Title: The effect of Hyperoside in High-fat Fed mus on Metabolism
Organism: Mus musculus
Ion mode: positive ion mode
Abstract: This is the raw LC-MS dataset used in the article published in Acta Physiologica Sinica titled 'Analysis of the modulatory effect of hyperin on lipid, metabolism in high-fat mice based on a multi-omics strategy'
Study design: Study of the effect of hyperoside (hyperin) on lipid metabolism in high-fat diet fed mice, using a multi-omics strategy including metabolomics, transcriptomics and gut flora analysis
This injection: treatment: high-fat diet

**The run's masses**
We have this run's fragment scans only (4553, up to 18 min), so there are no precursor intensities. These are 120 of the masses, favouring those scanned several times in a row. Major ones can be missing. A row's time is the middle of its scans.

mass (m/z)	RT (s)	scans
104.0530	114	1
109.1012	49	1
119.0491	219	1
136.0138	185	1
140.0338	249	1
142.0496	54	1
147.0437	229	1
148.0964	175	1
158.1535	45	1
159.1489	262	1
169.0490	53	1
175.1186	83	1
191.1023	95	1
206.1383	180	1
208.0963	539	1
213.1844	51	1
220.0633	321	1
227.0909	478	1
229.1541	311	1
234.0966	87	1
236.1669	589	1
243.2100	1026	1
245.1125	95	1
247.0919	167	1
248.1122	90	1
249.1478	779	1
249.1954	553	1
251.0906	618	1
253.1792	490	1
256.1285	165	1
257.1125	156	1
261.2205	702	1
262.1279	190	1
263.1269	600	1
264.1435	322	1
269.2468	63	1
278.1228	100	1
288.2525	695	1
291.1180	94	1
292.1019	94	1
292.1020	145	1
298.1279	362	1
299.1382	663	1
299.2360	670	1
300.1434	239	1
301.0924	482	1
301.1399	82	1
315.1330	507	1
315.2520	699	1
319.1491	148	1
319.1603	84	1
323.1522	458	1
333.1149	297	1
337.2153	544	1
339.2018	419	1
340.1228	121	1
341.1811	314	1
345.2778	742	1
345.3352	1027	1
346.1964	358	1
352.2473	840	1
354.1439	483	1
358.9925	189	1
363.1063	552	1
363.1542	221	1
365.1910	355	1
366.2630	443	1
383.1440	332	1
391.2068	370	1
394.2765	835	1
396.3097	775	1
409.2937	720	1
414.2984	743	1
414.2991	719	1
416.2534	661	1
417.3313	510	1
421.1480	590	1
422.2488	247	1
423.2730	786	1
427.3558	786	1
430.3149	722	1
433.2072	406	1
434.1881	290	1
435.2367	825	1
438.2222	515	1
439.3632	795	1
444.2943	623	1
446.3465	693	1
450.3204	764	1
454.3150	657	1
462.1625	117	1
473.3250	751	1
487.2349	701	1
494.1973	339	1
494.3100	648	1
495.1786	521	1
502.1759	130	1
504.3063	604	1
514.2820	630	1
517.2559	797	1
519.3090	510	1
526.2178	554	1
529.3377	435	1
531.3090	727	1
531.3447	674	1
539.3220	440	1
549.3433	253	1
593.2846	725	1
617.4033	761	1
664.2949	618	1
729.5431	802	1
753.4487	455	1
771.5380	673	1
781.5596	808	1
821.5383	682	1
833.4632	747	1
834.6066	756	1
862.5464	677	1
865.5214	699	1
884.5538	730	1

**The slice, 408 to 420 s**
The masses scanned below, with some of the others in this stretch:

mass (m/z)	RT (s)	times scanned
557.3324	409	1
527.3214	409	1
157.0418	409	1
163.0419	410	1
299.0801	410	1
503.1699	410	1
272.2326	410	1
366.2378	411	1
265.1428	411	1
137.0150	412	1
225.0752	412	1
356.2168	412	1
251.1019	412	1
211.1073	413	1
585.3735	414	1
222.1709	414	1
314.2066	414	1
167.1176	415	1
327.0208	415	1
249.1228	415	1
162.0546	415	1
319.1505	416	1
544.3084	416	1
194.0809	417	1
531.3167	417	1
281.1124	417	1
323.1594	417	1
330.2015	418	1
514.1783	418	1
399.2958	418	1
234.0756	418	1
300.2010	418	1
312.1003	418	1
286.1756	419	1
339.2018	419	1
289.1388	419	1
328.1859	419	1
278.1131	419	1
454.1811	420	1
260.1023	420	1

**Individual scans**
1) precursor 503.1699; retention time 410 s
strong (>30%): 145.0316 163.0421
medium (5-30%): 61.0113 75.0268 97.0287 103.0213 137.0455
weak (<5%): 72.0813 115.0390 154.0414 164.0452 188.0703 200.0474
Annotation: Low-mass fragments fit 137.0455 C5H5N4O+, 97.0287 C5H5O2+. No confident formula. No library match.

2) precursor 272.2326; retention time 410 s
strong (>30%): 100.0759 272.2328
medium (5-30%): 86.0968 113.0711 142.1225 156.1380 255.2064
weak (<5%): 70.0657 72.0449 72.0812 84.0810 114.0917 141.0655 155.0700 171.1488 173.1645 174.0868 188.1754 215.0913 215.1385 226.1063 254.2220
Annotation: C14H30N3O2+; most likely C14H29N3O2 as [M+H]+. No structure assigned.
Peaks: 86.0968 = C5H12N+; 100.0759 = C5H10NO+; 113.0711 = C5H9N2O+; 141.0655 = C6H9N2O2+; 142.1225 = C8H16NO+; 156.1380 = C9H18NO+; 255.2064 = C14H27N2O2+ (loss of NH3); 272.2328 = C14H30N3O2+ (precursor)
Structure candidates for C14H29N3O2 [M+H]+, most likely first: CCCCC(=O)NCCCCNCCCNC(C)=O (in silico): 0.16; CCCCC(=O)NCCCNCCCCNC(C)=O (in silico): 0.05; other: 0.79

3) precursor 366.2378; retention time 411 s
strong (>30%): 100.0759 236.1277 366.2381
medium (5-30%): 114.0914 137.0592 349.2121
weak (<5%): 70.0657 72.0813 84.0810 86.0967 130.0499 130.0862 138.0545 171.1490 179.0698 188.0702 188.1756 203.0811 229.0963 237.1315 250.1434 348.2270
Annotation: C19H32N3O4+; most likely C19H31N3O4 as [M+H]+. No structure assigned.
Peaks: 72.0813 = C4H10N+; 100.0759 = C5H10NO+; 114.0914 = C6H12NO+; 137.0592 = C8H9O2+; 236.1277 = C13H18NO3+; 250.1434 = C14H20NO3+; 349.2121 = C19H29N2O4+ (loss of NH3); 366.2381 = C19H32N3O4+ (precursor)
Structure candidates for C19H31N3O4 [M+H]+, most likely first: COc1cc(CCC(=O)NCCCNCCCCNC(C)=O)ccc1O (in silico): 0.13; COc1cc(CCC(=O)NCCCCNCCCNC(C)=O)ccc1O (in silico): 0.04; other: 0.83

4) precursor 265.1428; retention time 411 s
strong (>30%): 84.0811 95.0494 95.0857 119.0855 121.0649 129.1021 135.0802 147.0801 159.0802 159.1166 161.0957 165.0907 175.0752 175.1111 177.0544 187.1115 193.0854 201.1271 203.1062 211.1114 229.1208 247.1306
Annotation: Mass differences fit 3 H2O to 211.1114, CH2O2 + H2O to 201.1271, C6H10O4 to 119.0855. Low-mass fragments fit 161.0957 C11H13O+, 159.1166 C12H15+, 135.0802 C9H11O+, 129.1021 C6H13N2O+, 121.0649 C8H9O+, 119.0855 C9H11+, 95.0857 C7H11+, 95.0494 C6H7O+, 84.0811 C5H10N+. No confident formula. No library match.

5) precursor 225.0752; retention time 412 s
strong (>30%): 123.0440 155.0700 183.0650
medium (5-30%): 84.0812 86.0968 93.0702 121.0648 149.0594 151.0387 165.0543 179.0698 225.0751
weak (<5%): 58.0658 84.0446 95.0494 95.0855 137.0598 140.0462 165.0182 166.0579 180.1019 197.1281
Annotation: Formula only (level 4): C11H12O5, [M+H]+.
Peaks: 93.0702 = C7H9+; 95.0494 = C6H7O+; 121.0648 = C8H9O+; 123.0440 = C7H7O2+; 137.0598 = C8H9O2+ (loss of C3H4O3); 149.0594 = C9H9O2+ (loss of C2H4O3); 151.0387 = C8H7O3+ (loss of C3H6O2); 155.0700 = C8H11O3+ (loss of C3H2O2); 165.0543 = C9H9O3+ (loss of C2H4O2); 179.0698 = C10H11O3+ (loss of CH2O2); 183.0650 = C9H11O4+ (loss of C2H2O); 225.0751 = C11H13O5+ (precursor)

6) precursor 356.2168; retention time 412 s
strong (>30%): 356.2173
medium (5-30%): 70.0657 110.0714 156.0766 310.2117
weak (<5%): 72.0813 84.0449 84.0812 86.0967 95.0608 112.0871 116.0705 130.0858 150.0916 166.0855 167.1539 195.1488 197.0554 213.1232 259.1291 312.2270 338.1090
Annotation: C17H30N3O5+; most likely C17H29N3O5 as [M+H]+. No structure assigned. Class: Carboxylic acids and derivatives.
Peaks: 70.0657 = C4H8N+; 84.0812 = C5H10N+; 86.0967 = C5H12N+; 95.0608 = C5H7N2+; 110.0714 = C5H8N3+; 112.0871 = C5H10N3+; 116.0705 = C5H10NO2+; 156.0766 = C6H10N3O2+; 167.1539 = C10H19N2+; 197.0554 = C8H9N2O4+; 310.2117 = C16H28N3O3+ (loss of CH2O2); 312.2270 = C16H30N3O3+ (loss of CO2); 356.2173 = C17H30N3O5+ (precursor)

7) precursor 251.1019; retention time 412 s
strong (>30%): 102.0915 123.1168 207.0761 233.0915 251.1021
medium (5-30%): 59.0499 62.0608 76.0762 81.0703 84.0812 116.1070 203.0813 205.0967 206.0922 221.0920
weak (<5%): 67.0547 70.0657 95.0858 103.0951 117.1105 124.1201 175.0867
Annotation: Tentative composition C12H15N2O4+.
Peaks: 59.0499 = C3H7O+; 62.0608 = C2H8NO+; 67.0547 = C5H7+; 70.0657 = C4H8N+; 76.0762 = C3H10NO+; 81.0703 = C6H9+; 84.0812 = C5H10N+; 95.0858 = C7H11+; 123.1168 = C9H15+; 175.0867 = C10H11N2O+ (loss of C2H4O3); 203.0813 = C11H11N2O2+ (loss of CH4O2); 205.0967 = C11H13N2O2+ (loss of CH2O2); 207.0761 = C10H11N2O3+ (loss of C2H4O); 221.0920 = C11H13N2O3+ (loss of CH2O); 233.0915 = C12H13N2O3+ (loss of H2O); 251.1021 = C12H15N2O4+ (precursor)

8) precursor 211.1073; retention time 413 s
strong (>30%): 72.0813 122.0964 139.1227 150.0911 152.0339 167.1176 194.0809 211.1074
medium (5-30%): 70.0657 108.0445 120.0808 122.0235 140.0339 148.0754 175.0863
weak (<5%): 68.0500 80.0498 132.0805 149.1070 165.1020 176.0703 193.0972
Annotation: C10H15N2O3+; most likely C10H14N2O3 as [M+H]+. No structure assigned.
Peaks: 70.0657 = C4H8N+; 72.0813 = C4H10N+; 108.0445 = C6H6NO+; 120.0808 = C8H10N+ (loss of C2H5NO3); 122.0235 = C6H4NO2+ (loss of C4H11NO); 122.0964 = C8H12N+ (loss of C2H3NO3); 139.1227 = C8H15N2+ (loss of C2O3); 140.0339 = C6H6NO3+ (loss of C4H9N); 148.0754 = C9H10NO+ (loss of CH5NO2); 149.1070 = C9H13N2+ (loss of CH2O3); 150.0911 = C9H12NO+ (loss of CH3NO2); 152.0339 = C7H6NO3+ (loss of C3H9N); 167.1176 = C9H15N2O+ (loss of CO2); 175.0863 = C10H11N2O+ (loss of 2 H2O); 193.0972 = C10H13N2O2+ (loss of H2O); 194.0809 = C10H12NO3+ (loss of NH3); 211.1074 = C10H15N2O3+ (precursor)
Structure candidates for C10H14N2O3 [M+H]+, most likely first: NCCCCn1c(C=O)ccc1C(=O)O (in silico): 0.12; other: 0.88

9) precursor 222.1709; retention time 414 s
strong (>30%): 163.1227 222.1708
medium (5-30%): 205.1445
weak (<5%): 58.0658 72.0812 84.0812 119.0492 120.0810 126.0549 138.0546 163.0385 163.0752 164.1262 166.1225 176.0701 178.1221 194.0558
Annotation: C11H20N5+; most likely C11H19N5 as [M+H]+. No structure assigned.
Peaks: 163.1227 = C10H15N2+ (loss of CH5N3); 205.1445 = C11H17N4+ (loss of NH3); 222.1708 = C11H20N5+ (precursor)

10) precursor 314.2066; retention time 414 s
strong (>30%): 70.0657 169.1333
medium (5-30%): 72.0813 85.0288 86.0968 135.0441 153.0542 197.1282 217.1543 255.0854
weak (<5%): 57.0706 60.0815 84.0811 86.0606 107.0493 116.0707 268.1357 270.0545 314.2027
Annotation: [M+H]+ of C15H27N3O4; probably Pro-Val-Val, CC(C)C(NC(=O)C(NC(=O)C1CCCN1)C(C)C)C(=O)O or a near isomer.
Peaks: 70.0657 = C4H8N+; 72.0813 = C4H10N+; 85.0288 = C4H5O2+; 86.0968 = C5H12N+; 135.0441 = C8H7O2+; 153.0542 = C8H9O3+; 169.1333 = C9H17N2O+; 197.1282 = C10H17N2O2+; 217.1543 = C10H21N2O3+ (loss of C5H7NO)

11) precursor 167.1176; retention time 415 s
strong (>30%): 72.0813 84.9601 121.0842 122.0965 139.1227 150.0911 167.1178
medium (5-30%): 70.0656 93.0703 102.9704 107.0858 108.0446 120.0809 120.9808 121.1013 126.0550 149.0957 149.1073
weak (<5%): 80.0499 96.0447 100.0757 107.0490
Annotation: The ion is C9H15N2O+. Possibly formed in the source.
Peaks: 70.0656 = C4H8N+ (loss of C5H7NO); 72.0813 = C4H10N+ (loss of C5H5NO); 93.0703 = C7H9+ (loss of C2H6N2O); 100.0757 = C5H10NO+ (loss of C4H5N); 107.0858 = C8H11+ (loss of CH4N2O); 108.0446 = C6H6NO+ (loss of C3H9N); 120.0809 = C8H10N+ (loss of CH5NO); 122.0965 = C8H12N+ (loss of CH3NO); 139.1227 = C8H15N2+ (loss of CO); 149.1073 = C9H13N2+ (loss of H2O); 150.0911 = C9H12NO+ (loss of NH3); 167.1178 = C9H15N2O+ (precursor)

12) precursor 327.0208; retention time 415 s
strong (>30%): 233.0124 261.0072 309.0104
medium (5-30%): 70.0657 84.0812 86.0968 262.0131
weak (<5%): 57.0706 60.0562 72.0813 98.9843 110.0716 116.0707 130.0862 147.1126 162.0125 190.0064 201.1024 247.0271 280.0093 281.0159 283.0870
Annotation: [M+H]+ of C11H10N4O4S2; best candidate, uncertain: Hirudonucleodisulfide b, CSc1c(C(O)CO)sc2nc3[nH]c(=O)[nH]c(=O)c3nc12.
Peaks: 233.0124 = C9H5N4O2S+ (loss of C2H6O2S); 309.0104 = C11H9N4O3S2+ (loss of H2O)
Structure candidates for C11H10N4O4S2 [M+H]+, most likely first: Hirudonucleodisulfide b, CSc1c(C(O)CO)sc2nc3[nH]c(=O)[nH]c(=O)c3nc12: 0.67; other: 0.33

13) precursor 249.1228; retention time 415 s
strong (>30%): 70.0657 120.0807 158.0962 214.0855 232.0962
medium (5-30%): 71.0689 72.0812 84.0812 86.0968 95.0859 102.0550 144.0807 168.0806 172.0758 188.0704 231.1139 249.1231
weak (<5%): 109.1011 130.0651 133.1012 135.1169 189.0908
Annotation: The ion is C13H17N2O3+.
Peaks: 70.0657 = C4H8N+; 72.0812 = C4H10N+; 84.0812 = C5H10N+; 86.0968 = C5H12N+; 95.0859 = C7H11+; 102.0550 = C4H8NO2+; 120.0807 = C8H10N+; 133.1012 = C10H13+; 135.1169 = C10H15+; 144.0807 = C10H10N+; 158.0962 = C11H12N+ (loss of C2H5NO3); 168.0806 = C12H10N+; 172.0758 = C11H10NO+ (loss of C2H7NO2); 188.0704 = C11H10NO2+ (loss of C2H7NO); 214.0855 = C13H12NO2+ (loss of H2O + NH3); 232.0962 = C13H14NO3+ (loss of NH3); 249.1231 = C13H17N2O3+ (precursor)

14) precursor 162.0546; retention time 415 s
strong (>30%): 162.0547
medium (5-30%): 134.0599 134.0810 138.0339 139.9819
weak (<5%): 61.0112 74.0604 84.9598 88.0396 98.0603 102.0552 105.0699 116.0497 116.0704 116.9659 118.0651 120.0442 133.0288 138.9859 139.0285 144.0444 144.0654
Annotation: C9H8NO2+; most likely C9H7NO2 as [M+H]+. No structure assigned.

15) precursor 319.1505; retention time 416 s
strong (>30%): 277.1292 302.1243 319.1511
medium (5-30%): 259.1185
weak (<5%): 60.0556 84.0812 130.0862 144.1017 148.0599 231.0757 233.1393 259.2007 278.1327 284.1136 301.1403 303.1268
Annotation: Tentative composition C14H19N6O3+.
Peaks: 130.0862 = C6H12NO2+; 259.1185 = C13H15N4O2+ (loss of CH4N2O); 277.1292 = C13H17N4O3+ (loss of CH2N2); 302.1243 = C14H16N5O3+ (loss of NH3); 319.1511 = C14H19N6O3+ (precursor)

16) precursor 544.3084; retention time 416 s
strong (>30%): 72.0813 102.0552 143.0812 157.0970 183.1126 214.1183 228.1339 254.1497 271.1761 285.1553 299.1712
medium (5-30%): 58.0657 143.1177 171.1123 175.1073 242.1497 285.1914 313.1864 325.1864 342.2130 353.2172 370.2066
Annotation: Low-mass fragments fit 171.1123 C8H15N2O2+, 157.0970 C7H13N2O2+, 143.1177 C7H15N2O+, 143.0812 C6H11N2O2+, 102.0552 C4H8NO2+. No confident formula. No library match.

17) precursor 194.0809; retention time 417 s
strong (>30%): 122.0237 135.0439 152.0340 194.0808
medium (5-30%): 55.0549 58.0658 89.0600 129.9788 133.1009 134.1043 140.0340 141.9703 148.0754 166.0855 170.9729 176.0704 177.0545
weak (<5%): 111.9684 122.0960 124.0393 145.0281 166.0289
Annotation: Elutes with scan 8, and together they fit one molecule, C10H14N2O3, as [M+H]+ there and [M+H-NH3]+ here. The ion is then C10H12NO3+.
Peaks: 55.0549 = C4H7+; 58.0658 = C3H8N+; 89.0600 = C4H9O2+; 122.0237 = C6H4NO2+ (loss of C4H8O); 122.0960 = C8H12N+ (loss of C2O3); 124.0393 = C6H6NO2+ (loss of C4H6O); 135.0439 = C8H7O2+ (loss of C2H5NO); 140.0340 = C6H6NO3+ (loss of C4H6); 145.0281 = C9H5O2+; 148.0754 = C9H10NO+ (loss of CH2O2); 152.0340 = C7H6NO3+ (loss of C3H6); 166.0855 = C9H12NO2+ (loss of CO); 176.0704 = C10H10NO2+ (loss of H2O); 177.0545 = C10H9O3+ (loss of NH3); 194.0808 = C10H12NO3+ (precursor)

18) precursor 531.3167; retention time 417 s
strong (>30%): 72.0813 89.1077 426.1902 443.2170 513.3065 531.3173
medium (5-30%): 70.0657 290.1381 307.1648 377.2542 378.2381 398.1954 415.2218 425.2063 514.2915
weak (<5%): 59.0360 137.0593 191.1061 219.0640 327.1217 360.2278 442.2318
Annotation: C28H43N4O6+; most likely C28H42N4O6 as [M+H]+. No structure assigned.
Peaks: 70.0657 = C4H8N+; 72.0813 = C4H10N+; 89.1077 = C4H13N2+; 137.0593 = C8H9O2+; 290.1381 = C16H20NO4+; 307.1648 = C16H23N2O4+; 377.2542 = C20H33N4O3+; 378.2381 = C20H32N3O4+; 398.1954 = C23H28NO5+; 415.2218 = C23H31N2O5+; 443.2170 = C24H31N2O6+ (loss of C4H12N2); 513.3065 = C28H41N4O5+ (loss of H2O); 514.2915 = C28H40N3O6+ (loss of NH3); 531.3173 = C28H43N4O6+ (precursor)

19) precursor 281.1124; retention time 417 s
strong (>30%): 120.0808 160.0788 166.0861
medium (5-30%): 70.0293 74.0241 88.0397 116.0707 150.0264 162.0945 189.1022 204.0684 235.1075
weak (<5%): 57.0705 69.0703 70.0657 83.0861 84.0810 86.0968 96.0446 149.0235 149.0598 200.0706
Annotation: The ion is C13H17N2O5+.
Peaks: 57.0705 = C4H9+; 69.0703 = C5H9+; 70.0293 = C3H4NO+; 74.0241 = C2H4NO2+; 86.0968 = C5H12N+; 88.0397 = C3H6NO2+; 116.0707 = C5H10NO2+; 120.0808 = C8H10N+; 149.0235 = C8H5O3+; 166.0861 = C9H12NO2+; 189.1022 = C11H13N2O+ (loss of C2H4O4); 235.1075 = C12H15N2O3+ (loss of CH2O2)

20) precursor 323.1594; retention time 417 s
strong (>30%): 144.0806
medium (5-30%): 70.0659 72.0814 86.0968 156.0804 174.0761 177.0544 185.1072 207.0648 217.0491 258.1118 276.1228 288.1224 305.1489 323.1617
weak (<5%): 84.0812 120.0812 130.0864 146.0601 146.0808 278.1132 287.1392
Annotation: C16H23N2O5+; most likely C16H22N2O5 as [M+H]+. No structure assigned.
Peaks: 70.0659 = C4H8N+; 72.0814 = C4H10N+; 86.0968 = C5H12N+; 144.0806 = C10H10N+; 156.0804 = C11H10N+; 174.0761 = C7H12NO4+; 177.0544 = C10H9O3+; 185.1072 = C12H13N2+; 207.0648 = C11H11O4+; 258.1118 = C15H16NO3+; 276.1228 = C15H18NO4+ (loss of CH5NO); 288.1224 = C16H18NO4+ (loss of H2O + NH3); 305.1489 = C16H21N2O4+ (loss of H2O); 323.1617 = C16H23N2O5+ (precursor)
Structure candidates for C16H22N2O5 [M+H]+, most likely first: OCC1OC(O)C(NCCc2c[nH]c3ccccc23)C(O)C1O (in silico): 0.07; NCCc1cn(C2OC(CO)C(O)C(O)C2O)c2ccccc12: 0.06; OCC1OC(NCCc2c[nH]c3ccccc23)C(O)C(O)C1O (in silico): 0.03; other: 0.84

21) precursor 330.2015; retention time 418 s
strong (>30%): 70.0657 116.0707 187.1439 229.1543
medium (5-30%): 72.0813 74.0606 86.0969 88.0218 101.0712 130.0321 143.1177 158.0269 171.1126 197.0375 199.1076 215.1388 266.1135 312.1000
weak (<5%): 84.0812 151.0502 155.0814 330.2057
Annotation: C15H28N3O5+; most likely C15H27N3O5 as [M+H]+. No structure assigned.
Peaks: 70.0657 = C4H8N+; 72.0813 = C4H10N+; 74.0606 = C3H8NO+; 84.0812 = C5H10N+; 86.0969 = C5H12N+; 101.0712 = C4H9N2O+; 116.0707 = C5H10NO2+; 143.1177 = C7H15N2O+; 171.1126 = C8H15N2O2+; 187.1439 = C9H19N2O2+; 199.1076 = C9H15N2O3+; 215.1388 = C10H19N2O3+; 229.1543 = C11H21N2O3+; 330.2057 = C15H28N3O5+ (precursor)
Structure candidates for C15H27N3O5 [M+H]+, most likely first: Thr-Ile-Pro, CCC(C)C(NC(=O)C(N)C(C)O)C(=O)N1CCCC1C(=O)O: 0.17; Thr-Leu-Pro, CC(C)CC(NC(=O)C(N)C(C)O)C(=O)N1CCCC1C(=O)O: 0.09; other: 0.74

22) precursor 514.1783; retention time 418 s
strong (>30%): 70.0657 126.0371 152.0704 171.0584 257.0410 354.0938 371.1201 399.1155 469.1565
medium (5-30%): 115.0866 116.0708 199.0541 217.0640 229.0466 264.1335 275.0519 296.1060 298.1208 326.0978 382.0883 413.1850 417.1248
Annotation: C21H32N5O6S2+; most likely C21H31N5O6S2 as [M+H]+. No structure assigned.
Peaks: 70.0657 = C4H8N+; 115.0866 = C5H11N2O+; 116.0708 = C5H10NO2+; 126.0371 = C6H8NS+; 152.0704 = C8H10NO2+; 171.0584 = C7H11N2OS+; 229.0466 = C9H13N2OS2+; 264.1335 = C13H18N3O3+; 296.1060 = C13H18N3O3S+; 298.1208 = C13H20N3O3S+; 354.0938 = C15H20N3O3S2+; 371.1201 = C15H23N4O3S2+; 382.0883 = C16H20N3O4S2+; 399.1155 = C16H23N4O4S2+; 413.1850 = C18H29N4O5S+; 417.1248 = C16H25N4O5S2+ (loss of C5H7NO); 469.1565 = C20H29N4O5S2+ (loss of CH3NO)
Structure candidates for C21H31N5O6S2 [M+H]+, most likely first: NC1CSSCC(C(=O)N2CCCC2C(=O)O)NC(=O)C2CCCN2C(=O)C2CCCN2C1=O (in silico): 0.15; other: 0.85

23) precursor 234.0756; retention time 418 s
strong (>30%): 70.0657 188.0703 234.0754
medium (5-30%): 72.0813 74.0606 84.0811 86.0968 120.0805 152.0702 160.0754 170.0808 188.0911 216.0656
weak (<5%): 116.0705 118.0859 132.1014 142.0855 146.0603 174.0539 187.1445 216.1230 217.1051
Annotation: The ion is C12H12NO4+.
Peaks: 70.0657 = C4H8N+; 120.0805 = C8H10N+; 152.0702 = C8H10NO2+ (loss of C4H2O2); 160.0754 = C10H10NO+ (loss of C2H2O3); 188.0703 = C11H10NO2+ (loss of CH2O2); 216.0656 = C12H10NO3+ (loss of H2O); 234.0754 = C12H12NO4+ (precursor)

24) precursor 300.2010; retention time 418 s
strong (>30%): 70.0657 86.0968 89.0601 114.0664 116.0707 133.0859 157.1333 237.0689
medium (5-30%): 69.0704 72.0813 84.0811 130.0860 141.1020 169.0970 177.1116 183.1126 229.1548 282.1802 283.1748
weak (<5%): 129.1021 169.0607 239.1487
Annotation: Low-mass fragments fit 169.0970 C8H13N2O2+, 157.1333 C8H17N2O+, 141.1020 C7H13N2O+, 116.0707 C5H10NO2+, 89.0601 C4H9O2+, 86.0968 C5H12N+, 84.0811 C5H10N+, 69.0704 C5H9+. No confident formula. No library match.

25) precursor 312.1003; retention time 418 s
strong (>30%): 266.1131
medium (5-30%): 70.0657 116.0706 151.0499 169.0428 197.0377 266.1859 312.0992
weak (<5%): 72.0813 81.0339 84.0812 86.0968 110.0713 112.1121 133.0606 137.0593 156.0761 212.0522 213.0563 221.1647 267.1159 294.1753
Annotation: Tentative composition C13H18N3O4S+.
Peaks: 70.0657 = C4H8N+; 86.0968 = C5H12N+; 116.0706 = C5H10NO2+; 151.0499 = C7H7N2O2+; 169.0428 = C7H9N2OS+; 197.0377 = C8H9N2O2S+; 266.1131 = C12H16N3O4+ (loss of CH2S); 312.0992 = C13H18N3O4S+ (precursor)

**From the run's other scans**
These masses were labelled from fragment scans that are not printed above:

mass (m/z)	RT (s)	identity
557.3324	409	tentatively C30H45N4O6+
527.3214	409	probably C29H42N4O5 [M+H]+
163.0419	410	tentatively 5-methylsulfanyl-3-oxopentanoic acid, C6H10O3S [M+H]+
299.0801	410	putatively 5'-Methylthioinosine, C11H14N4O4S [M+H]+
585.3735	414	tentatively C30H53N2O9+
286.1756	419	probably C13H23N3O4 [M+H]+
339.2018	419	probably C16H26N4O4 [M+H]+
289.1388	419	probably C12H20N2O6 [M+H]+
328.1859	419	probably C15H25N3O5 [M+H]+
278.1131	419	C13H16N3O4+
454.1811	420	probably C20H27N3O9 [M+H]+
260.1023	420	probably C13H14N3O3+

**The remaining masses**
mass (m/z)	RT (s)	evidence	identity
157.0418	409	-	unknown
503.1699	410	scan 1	unknown
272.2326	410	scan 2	probably C14H29N3O2 [M+H]+
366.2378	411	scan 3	probably C19H31N3O4 [M+H]+
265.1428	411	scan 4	unknown
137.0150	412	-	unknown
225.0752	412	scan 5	probably C11H12O5 [M+H]+
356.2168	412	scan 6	probably C17H29N3O5 [M+H]+
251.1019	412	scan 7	tentatively C12H15N2O4+
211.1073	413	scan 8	probably C10H14N2O3 [M+H]+
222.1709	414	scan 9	probably C11H19N5 [M+H]+
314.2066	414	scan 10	likely Pro-Val-Val or an isomer, C15H27N3O4 [M+H]+
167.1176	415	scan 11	C9H15N2O+
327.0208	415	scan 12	tentatively Hirudonucleodisulfide b, C11H10N4O4S2 [M+H]+
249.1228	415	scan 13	C13H17N2O3+
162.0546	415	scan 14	probably C9H7NO2 [M+H]+
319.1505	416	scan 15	tentatively C14H19N6O3+
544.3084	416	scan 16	unknown
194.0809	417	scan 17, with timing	probably [M+H-NH3]+ of the molecule that gives 211.1073 (C10H14N2O3)
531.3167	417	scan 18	probably C28H42N4O6 [M+H]+
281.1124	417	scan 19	C13H17N2O5+
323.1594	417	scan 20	probably C16H22N2O5 [M+H]+
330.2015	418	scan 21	probably C15H27N3O5 [M+H]+
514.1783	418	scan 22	probably C21H31N5O6S2 [M+H]+
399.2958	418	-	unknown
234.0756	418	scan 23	C12H12NO4+
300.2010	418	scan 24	unknown
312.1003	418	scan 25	tentatively C13H18N3O4S+

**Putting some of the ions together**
- At 413 s, 2 masses probably come from one molecule, C10H14N2O3: 211.1073 [M+H]+ and 194.0809 [M+H-NH3]+.